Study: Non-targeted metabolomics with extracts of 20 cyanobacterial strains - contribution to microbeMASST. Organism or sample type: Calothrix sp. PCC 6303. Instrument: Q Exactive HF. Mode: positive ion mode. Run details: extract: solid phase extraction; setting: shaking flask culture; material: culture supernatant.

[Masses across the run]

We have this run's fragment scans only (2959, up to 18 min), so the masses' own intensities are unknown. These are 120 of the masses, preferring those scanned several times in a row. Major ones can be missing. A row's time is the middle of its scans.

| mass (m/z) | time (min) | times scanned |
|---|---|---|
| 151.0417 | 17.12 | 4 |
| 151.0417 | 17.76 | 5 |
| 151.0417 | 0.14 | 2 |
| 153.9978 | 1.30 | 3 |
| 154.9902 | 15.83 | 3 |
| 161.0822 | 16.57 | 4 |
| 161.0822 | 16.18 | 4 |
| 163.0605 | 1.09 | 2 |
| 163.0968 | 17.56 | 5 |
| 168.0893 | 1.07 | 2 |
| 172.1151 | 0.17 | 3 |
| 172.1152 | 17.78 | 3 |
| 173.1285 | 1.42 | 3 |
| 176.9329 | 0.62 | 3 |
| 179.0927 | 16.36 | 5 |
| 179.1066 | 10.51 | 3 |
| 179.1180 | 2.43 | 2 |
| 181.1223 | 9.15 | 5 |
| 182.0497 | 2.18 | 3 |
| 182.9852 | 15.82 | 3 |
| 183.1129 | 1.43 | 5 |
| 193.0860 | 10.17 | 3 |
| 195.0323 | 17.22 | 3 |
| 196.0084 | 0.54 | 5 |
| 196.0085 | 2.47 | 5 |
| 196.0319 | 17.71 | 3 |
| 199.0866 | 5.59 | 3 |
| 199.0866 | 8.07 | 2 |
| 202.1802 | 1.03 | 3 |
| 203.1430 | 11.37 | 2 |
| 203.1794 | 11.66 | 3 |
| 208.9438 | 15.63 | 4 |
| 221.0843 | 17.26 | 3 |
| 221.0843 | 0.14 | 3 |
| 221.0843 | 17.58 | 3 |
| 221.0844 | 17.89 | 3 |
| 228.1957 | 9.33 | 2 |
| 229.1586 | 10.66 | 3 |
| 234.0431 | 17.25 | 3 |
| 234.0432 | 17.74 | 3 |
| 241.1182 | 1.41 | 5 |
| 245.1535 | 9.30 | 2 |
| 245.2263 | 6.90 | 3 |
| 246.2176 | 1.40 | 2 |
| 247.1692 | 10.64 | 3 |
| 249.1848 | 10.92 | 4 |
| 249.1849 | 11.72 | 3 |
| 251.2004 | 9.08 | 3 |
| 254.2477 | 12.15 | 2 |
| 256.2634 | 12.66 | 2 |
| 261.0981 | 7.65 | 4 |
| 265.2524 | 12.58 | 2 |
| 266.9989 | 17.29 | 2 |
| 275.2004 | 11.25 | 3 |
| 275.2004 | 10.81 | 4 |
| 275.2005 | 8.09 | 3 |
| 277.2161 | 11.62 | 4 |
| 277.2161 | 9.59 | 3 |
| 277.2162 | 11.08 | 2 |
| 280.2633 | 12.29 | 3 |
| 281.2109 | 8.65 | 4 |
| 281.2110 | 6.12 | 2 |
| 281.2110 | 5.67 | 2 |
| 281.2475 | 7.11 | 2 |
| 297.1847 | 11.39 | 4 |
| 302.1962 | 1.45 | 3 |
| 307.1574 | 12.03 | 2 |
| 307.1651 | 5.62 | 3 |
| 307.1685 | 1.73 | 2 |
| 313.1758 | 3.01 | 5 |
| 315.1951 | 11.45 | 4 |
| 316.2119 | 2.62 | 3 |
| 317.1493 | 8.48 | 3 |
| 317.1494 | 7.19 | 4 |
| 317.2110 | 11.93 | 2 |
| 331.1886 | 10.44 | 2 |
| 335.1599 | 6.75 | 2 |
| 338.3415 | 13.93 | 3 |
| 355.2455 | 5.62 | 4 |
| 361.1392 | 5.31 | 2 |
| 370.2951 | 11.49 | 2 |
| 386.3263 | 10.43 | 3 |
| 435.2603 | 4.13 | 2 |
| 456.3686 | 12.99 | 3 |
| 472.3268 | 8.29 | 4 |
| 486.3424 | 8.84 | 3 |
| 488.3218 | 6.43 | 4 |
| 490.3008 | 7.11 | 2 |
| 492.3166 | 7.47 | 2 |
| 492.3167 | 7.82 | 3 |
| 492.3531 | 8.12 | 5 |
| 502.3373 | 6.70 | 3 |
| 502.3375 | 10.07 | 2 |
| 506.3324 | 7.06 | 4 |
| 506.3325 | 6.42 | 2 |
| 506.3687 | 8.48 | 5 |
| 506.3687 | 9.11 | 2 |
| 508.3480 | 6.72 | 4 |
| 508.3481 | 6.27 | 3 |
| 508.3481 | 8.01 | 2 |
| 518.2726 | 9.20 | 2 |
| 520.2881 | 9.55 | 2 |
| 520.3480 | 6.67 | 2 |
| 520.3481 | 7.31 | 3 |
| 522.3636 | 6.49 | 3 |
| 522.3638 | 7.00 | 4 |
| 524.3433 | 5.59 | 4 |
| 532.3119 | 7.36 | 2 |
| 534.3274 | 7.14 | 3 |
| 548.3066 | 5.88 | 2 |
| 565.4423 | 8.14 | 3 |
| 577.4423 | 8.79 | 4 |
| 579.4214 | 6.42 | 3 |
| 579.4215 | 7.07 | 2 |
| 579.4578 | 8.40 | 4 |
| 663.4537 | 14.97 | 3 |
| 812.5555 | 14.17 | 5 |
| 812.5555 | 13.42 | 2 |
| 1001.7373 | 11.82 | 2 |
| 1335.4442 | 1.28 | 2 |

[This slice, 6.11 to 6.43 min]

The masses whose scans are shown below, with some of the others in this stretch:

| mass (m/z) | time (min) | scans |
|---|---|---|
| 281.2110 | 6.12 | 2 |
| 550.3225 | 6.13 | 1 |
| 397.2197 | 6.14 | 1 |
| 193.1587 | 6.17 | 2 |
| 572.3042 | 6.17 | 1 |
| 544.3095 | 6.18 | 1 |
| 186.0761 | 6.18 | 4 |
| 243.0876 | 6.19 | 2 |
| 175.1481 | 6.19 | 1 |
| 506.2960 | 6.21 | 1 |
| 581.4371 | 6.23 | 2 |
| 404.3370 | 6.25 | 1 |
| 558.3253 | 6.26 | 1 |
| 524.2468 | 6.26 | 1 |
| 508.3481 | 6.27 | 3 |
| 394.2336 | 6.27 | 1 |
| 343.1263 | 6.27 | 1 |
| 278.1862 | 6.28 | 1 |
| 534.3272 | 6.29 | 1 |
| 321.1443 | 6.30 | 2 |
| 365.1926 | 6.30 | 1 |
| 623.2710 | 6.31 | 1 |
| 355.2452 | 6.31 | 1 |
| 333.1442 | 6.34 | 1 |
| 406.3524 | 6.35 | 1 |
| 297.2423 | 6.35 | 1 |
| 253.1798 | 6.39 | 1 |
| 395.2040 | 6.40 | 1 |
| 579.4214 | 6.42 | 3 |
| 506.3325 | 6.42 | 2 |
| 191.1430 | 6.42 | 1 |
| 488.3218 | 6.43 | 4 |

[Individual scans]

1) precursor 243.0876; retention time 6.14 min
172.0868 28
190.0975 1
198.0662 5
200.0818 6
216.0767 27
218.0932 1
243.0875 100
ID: Neutral formula C12H10N4O2 ([M+H]+); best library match lumichrome, SMILES Cc1cc2nc3nc(O)nc(O)c3nc2cc1C. Class: Organoheterocyclic compounds / Pteridines and derivatives.
Assigned peaks: m/z 172.0868 C10H10N3+ (C2HNO2 lost); m/z 198.0662 C11H8N3O+ (CH3NO lost); m/z 200.0818 C11H10N3O+ (HNCO lost); m/z 216.0767 C11H10N3O2+ (HCN lost); m/z 243.0875 C12H11N4O2+ (precursor)

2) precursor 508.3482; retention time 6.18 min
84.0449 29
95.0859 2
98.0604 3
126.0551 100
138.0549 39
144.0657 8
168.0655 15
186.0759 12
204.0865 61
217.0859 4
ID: Small ions: 168.0655 C8H10NO3+, 144.0657 C6H10NO3+, 138.0549 C7H8NO2+, 126.0551 C6H8NO2+, 84.0449 C4H6NO+.

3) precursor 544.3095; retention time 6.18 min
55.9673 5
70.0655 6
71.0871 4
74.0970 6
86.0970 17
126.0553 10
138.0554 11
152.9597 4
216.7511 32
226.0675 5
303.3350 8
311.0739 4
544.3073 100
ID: Small ions: 138.0554 C7H8NO2+, 126.0553 C6H8NO2+, 86.0970 C5H12N+, 74.0970 C4H12N+, 70.0655 C4H8N+.

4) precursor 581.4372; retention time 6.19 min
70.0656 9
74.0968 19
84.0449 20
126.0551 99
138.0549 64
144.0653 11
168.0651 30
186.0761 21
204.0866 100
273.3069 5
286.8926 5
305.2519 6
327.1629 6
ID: Small ions: 144.0653 C6H10NO3+, 138.0549 C7H8NO2+, 126.0551 C6H8NO2+, 84.0449 C4H6NO+, 74.0968 C4H12N+, 70.0656 C4H8N+.

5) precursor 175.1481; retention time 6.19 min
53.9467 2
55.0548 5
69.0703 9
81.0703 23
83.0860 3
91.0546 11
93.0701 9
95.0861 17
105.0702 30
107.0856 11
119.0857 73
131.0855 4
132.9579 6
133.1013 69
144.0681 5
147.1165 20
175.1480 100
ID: The ion is C13H19+.
Assigned peaks: m/z 55.0548 C4H7+; m/z 69.0703 C5H9+; m/z 81.0703 C6H9+ (C7H10 lost); m/z 91.0546 C7H7+ (C6H12 lost); m/z 93.0701 C7H9+ (C6H10 lost); m/z 95.0861 C7H11+ (C6H8 lost); m/z 105.0702 C8H9+ (C5H10 lost); m/z 107.0856 C8H11+ (C5H8 lost); m/z 119.0857 C9H11+ (C4H8 lost); m/z 131.0855 C10H11+ (C3H8 lost); m/z 133.1013 C10H13+ (C3H6 lost); m/z 147.1165 C11H15+ (C2H4 lost); m/z 175.1480 C13H19+ (precursor)

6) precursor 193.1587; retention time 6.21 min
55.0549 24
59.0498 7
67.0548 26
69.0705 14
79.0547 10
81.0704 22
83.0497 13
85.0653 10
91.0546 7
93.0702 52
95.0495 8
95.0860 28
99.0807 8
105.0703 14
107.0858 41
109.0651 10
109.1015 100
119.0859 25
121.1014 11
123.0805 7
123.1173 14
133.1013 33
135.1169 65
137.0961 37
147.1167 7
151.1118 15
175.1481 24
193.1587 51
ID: C13H21O+; most likely C13H20O as [M+H]+. No structure assigned.
Candidates for C13H20O [M+H]+, with the chance of each: Ionone, CC(=O)C=CC1C(C)=CCCC1(C)C 0.13; pseudoionone, CC(=O)C=CC=C(C)CCC=C(C)C 0.13; Edulan II, CC1CC=C2C(C)(C)CC=CC2(C)O1 0.03; none of these 0.71
Assigned peaks: m/z 55.0549 C4H7+; m/z 59.0498 C3H7O+; m/z 67.0548 C5H7+; m/z 69.0705 C5H9+; m/z 79.0547 C6H7+; m/z 81.0704 C6H9+; m/z 83.0497 C5H7O+; m/z 85.0653 C5H9O+; m/z 91.0546 C7H7+; m/z 93.0702 C7H9+; m/z 95.0495 C6H7O+ (C7H14 lost); m/z 95.0860 C7H11+ (C6H10O lost); m/z 99.0807 C6H11O+ (C7H10 lost); m/z 105.0703 C8H9+ (C5H12O lost); m/z 107.0858 C8H11+ (C5H10O lost); m/z 109.0651 C7H9O+ (C6H12 lost); m/z 109.1015 C8H13+ (C5H8O lost); m/z 119.0859 C9H11+ (C4H10O lost); m/z 121.1014 C9H13+ (C4H8O lost); m/z 123.0805 C8H11O+ (C5H10 lost); m/z 123.1173 C9H15+ (C4H6O lost); m/z 133.1013 C10H13+ (C3H8O lost); m/z 135.1169 C10H15+ (C3H6O lost); m/z 137.0961 C9H13O+ (C4H8 lost); m/z 147.1167 C11H15+ (C2H6O lost); m/z 151.1118 C10H15O+ (C3H6 lost); m/z 175.1481 C13H19+ (H2O lost); m/z 193.1587 C13H21O+ (precursor)

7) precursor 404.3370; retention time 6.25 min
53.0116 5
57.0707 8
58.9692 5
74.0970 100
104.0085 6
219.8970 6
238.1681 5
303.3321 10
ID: Small ions: 74.0970 C4H12N+. Candidate ion formulas, none certain: C22H46NO5+, score 0.45.

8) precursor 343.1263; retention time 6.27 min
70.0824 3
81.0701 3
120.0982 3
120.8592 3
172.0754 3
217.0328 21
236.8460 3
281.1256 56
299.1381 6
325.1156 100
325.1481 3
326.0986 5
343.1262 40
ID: Best ion formula, uncertain: C16H18F3N2O3+. This scan alone may not settle the call.
Candidates for C16H17F3N2O3 [M+H]+, with the chance of each: O=C1NN=C(c2ccc(C3CCC(O)CC3)c(C(F)(F)F)c2)CO1 0.25; none of these 0.75
Assigned peaks: m/z 281.1256 C15H16F3N2+ (CH2O3 lost); m/z 299.1381 C15H18F3N2O+ (CO2 lost); m/z 325.1156 C16H16F3N2O2+ (H2O lost); m/z 343.1262 C16H18F3N2O3+ (precursor)

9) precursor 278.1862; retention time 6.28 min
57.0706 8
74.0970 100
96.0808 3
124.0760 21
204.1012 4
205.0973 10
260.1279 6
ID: C15H24N3O2+; most likely C15H23N3O2 as [M+H]+. No structure assigned. Class: Benzene and substituted derivatives.
Assigned peaks: m/z 57.0706 C4H9+; m/z 74.0970 C4H12N+; m/z 124.0760 C7H10NO+; m/z 205.0973 C11H13N2O2+ (C4H11N lost)

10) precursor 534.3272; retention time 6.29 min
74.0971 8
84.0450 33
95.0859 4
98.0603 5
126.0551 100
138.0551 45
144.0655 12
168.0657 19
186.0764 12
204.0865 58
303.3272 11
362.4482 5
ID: C26H48NO10+; most likely C26H47NO10 as [M+H]+. No structure assigned. Class: Organooxygen compounds.
Assigned peaks: m/z 74.0971 C4H12N+; m/z 84.0450 C4H6NO+; m/z 95.0859 C7H11+; m/z 98.0603 C5H8NO+; m/z 126.0551 C6H8NO2+; m/z 138.0551 C7H8NO2+; m/z 144.0655 C6H10NO3+; m/z 168.0657 C8H10NO3+; m/z 186.0764 C8H12NO4+; m/z 204.0865 C8H14NO5+

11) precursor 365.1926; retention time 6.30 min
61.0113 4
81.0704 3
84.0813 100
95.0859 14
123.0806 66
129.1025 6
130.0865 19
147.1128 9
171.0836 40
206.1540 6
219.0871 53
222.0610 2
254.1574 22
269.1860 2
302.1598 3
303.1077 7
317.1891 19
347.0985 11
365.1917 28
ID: C16H33N2O3S2+; most likely C16H32N2O3S2 as [M+H]+. No structure assigned. Class: Carboxylic acids and derivatives.
Candidates for C16H32N2O3S2 [M+H]+, with the chance of each: CSCCC(CCCCC(=O)NCCCCC(N)C(=O)O)SC (in silico) 0.18; none of these 0.82
Assigned peaks: m/z 61.0113 C2H5S+; m/z 84.0813 C5H10N+; m/z 95.0859 C7H11+; m/z 123.0806 C8H11O+; m/z 129.1025 C6H13N2O+; m/z 130.0865 C6H12NO2+; m/z 147.1128 C6H15N2O2+; m/z 171.0836 C9H15OS+; m/z 206.1540 C13H20NO+; m/z 219.0871 C10H19OS2+; m/z 254.1574 C14H24NOS+; m/z 317.1891 C15H29N2O3S+ (CH4S lost); m/z 365.1917 C16H33N2O3S2+ (precursor)

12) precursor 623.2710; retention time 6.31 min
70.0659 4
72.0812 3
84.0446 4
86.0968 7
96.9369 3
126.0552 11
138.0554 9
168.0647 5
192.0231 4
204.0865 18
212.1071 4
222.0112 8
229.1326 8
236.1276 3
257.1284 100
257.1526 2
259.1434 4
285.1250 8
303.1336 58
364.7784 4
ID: Small ions: 138.0554 C7H8NO2+, 126.0552 C6H8NO2+, 86.0968 C5H12N+.

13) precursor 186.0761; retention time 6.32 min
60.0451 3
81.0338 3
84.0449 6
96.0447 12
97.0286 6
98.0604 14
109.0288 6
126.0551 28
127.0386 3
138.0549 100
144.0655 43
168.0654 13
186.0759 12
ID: The ion is C8H12NO4+. Class: Organooxygen compounds.
Assigned peaks: m/z 84.0449 C4H6NO+; m/z 96.0447 C5H6NO+ (C3H6O3 lost); m/z 97.0286 C5H5O2+ (C3H7NO2 lost); m/z 98.0604 C5H8NO+ (C3H4O3 lost); m/z 109.0288 C6H5O2+ (C2H7NO2 lost); m/z 126.0551 C6H8NO2+ (C2H4O2 lost); m/z 138.0549 C7H8NO2+ (CH4O2 lost); m/z 144.0655 C6H10NO3+ (C2H2O lost); m/z 168.0654 C8H10NO3+ (H2O lost); m/z 186.0759 C8H12NO4+ (precursor)

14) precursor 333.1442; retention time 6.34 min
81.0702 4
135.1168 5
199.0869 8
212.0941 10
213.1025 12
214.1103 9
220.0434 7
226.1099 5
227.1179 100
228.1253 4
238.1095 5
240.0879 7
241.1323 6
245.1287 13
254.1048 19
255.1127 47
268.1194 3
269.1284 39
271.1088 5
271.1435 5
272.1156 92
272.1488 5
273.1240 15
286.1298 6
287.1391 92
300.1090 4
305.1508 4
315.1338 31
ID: C17H21N2O5+; most likely C17H20N2O5 as [M+H]+. No structure assigned.
Assigned peaks: m/z 135.1168 C10H15+; m/z 199.0869 C12H11N2O+; m/z 212.0941 C13H12N2O+•; m/z 213.1025 C13H13N2O+; m/z 227.1179 C14H15N2O+; m/z 240.0879 C11H14NO5+ (C6H7N lost); m/z 245.1287 C14H17N2O2+ (C3H4O3 lost); m/z 254.1048 C15H14N2O2+•; m/z 255.1127 C15H15N2O2+ (C2H6O3 lost); m/z 269.1284 C16H17N2O2+ (CH2O2 + H2O lost); m/z 271.1088 C15H15N2O3+ (C2H6O2 lost); m/z 272.1156 C15H16N2O3+•; m/z 273.1240 C15H17N2O3+ (C2H4O2 lost); m/z 287.1391 C16H19N2O3+ (CH2O2 lost); m/z 315.1338 C17H19N2O4+ (H2O lost)

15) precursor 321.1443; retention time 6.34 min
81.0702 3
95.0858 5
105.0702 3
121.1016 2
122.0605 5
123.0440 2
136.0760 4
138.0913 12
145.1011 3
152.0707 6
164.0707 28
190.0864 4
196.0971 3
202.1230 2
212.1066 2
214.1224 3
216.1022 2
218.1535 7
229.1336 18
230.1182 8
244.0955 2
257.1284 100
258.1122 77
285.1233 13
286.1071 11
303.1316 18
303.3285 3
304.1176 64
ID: The ion is C16H21N2O5+.
Assigned peaks: m/z 95.0858 C7H11+; m/z 122.0605 C7H8NO+; m/z 138.0913 C8H12NO+; m/z 152.0707 C8H10NO2+; m/z 164.0707 C9H10NO2+; m/z 218.1535 C14H20NO+; m/z 229.1336 C14H17N2O+ (C2H4O4 lost); m/z 230.1182 C14H16NO2+ (C2H5NO3 lost); m/z 257.1284 C15H17N2O2+ (CH2O2 + H2O lost); m/z 258.1122 C15H16NO3+ (CH5NO2 lost); m/z 285.1233 C16H17N2O3+ (2 H2O lost); m/z 286.1071 C16H16NO4+ (H2O + NH3 lost); m/z 304.1176 C16H18NO5+ (NH3 lost)

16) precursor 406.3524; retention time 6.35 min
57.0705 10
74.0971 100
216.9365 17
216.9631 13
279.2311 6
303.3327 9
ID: Best ion formula, uncertain: C22H48NO5+.
Assigned peaks: m/z 57.0705 C4H9+; m/z 74.0971 C4H12N+

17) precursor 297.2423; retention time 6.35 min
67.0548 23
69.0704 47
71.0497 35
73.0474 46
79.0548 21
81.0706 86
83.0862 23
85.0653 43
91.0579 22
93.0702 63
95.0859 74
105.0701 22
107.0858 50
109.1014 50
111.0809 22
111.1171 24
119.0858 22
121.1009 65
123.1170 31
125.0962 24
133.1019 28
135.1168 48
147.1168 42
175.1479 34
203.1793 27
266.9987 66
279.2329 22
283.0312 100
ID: C18H33O3+; most likely C18H32O3 as [M+H]+. No structure assigned.
Assigned peaks: m/z 67.0548 C5H7+; m/z 69.0704 C5H9+; m/z 71.0497 C4H7O+; m/z 79.0548 C6H7+; m/z 81.0706 C6H9+; m/z 83.0862 C6H11+; m/z 85.0653 C5H9O+; m/z 93.0702 C7H9+; m/z 95.0859 C7H11+; m/z 105.0701 C8H9+; m/z 107.0858 C8H11+; m/z 109.1014 C8H13+; m/z 111.0809 C7H11O+; m/z 111.1171 C8H15+; m/z 119.0858 C9H11+; m/z 121.1009 C9H13+; m/z 123.1170 C9H15+; m/z 125.0962 C8H13O+; m/z 133.1019 C10H13+; m/z 135.1168 C10H15+; m/z 147.1168 C11H15+; m/z 203.1793 C15H23+; m/z 279.2329 C18H31O2+ (H2O lost)

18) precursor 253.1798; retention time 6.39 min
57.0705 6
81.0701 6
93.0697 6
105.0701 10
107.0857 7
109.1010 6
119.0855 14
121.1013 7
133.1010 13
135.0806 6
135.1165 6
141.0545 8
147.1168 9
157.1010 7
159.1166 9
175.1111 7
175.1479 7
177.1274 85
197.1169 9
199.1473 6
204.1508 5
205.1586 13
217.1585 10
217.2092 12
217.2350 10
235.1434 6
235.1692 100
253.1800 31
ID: C15H25O3+; most likely C15H24O3 as [M+H]+. No structure assigned.
Assigned peaks: m/z 57.0705 C4H9+; m/z 81.0701 C6H9+; m/z 93.0697 C7H9+; m/z 105.0701 C8H9+; m/z 107.0857 C8H11+; m/z 109.1010 C8H13+; m/z 119.0855 C9H11+; m/z 121.1013 C9H13+; m/z 133.1010 C10H13+; m/z 135.0806 C9H11O+; m/z 135.1165 C10H15+; m/z 141.0545 C7H9O3+; m/z 147.1168 C11H15+; m/z 157.1010 C12H13+; m/z 159.1166 C12H15+; m/z 175.1111 C12H15O+; m/z 175.1479 C13H19+ (C2H6O3 lost); m/z 177.1274 C12H17O+ (C3H8O2 lost); m/z 197.1169 C11H17O3+ (C4H8 lost); m/z 205.1586 C14H21O+ (CH4O2 lost); m/z 217.1585 C15H21O+ (2 H2O lost); m/z 235.1692 C15H23O2+ (H2O lost); m/z 253.1800 C15H25O3+ (precursor)

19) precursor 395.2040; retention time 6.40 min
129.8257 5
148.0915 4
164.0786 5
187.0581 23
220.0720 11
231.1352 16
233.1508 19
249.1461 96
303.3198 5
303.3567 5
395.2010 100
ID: Neutral losses: C6H10O4 to 249.1461, C6H10O5 to 233.1508.

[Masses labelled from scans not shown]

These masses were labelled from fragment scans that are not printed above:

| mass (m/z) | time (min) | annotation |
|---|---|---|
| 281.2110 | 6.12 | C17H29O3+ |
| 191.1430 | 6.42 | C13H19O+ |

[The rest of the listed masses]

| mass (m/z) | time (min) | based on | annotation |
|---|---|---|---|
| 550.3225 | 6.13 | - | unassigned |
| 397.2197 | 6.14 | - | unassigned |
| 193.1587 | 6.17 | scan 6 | probably C13H20O [M+H]+ |
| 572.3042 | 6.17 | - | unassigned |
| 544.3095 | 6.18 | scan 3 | unassigned |
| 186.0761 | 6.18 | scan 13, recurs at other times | C8H12NO4+ (perhaps background, or a peak's tail) |
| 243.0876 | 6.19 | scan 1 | putatively lumichrome, C12H10N4O2 [M+H]+ |
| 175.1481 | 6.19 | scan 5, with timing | probably [M+H-H2O]+ of the molecule that gives 193.1587 (C13H20O) |
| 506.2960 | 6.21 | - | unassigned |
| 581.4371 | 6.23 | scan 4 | unassigned |
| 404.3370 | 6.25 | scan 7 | unassigned |
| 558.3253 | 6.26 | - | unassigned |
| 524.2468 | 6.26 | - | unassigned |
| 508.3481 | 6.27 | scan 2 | unassigned |
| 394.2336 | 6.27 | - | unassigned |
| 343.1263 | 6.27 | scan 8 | tentatively C16H18F3N2O3+ |
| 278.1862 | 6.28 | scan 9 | probably C15H23N3O2 [M+H]+ |
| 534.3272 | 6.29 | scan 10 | probably C26H47NO10 [M+H]+ |
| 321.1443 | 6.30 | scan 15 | C16H21N2O5+ |
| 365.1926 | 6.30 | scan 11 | probably C16H32N2O3S2 [M+H]+ |
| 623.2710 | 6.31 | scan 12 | unassigned |
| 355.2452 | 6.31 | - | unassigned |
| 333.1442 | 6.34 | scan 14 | probably C17H20N2O5 [M+H]+ |
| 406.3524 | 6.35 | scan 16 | tentatively C22H48NO5+ |
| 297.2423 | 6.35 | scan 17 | probably C18H32O3 [M+H]+ |
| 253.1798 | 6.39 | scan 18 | probably C15H24O3 [M+H]+ |
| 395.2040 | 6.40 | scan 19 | unassigned |
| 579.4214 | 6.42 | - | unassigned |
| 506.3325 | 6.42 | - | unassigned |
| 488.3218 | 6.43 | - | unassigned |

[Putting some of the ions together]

- At 6.17 min, 2 masses probably come from one molecule, C13H20O: 193.1587 [M+H]+ and 175.1481 [M+H-H2O]+.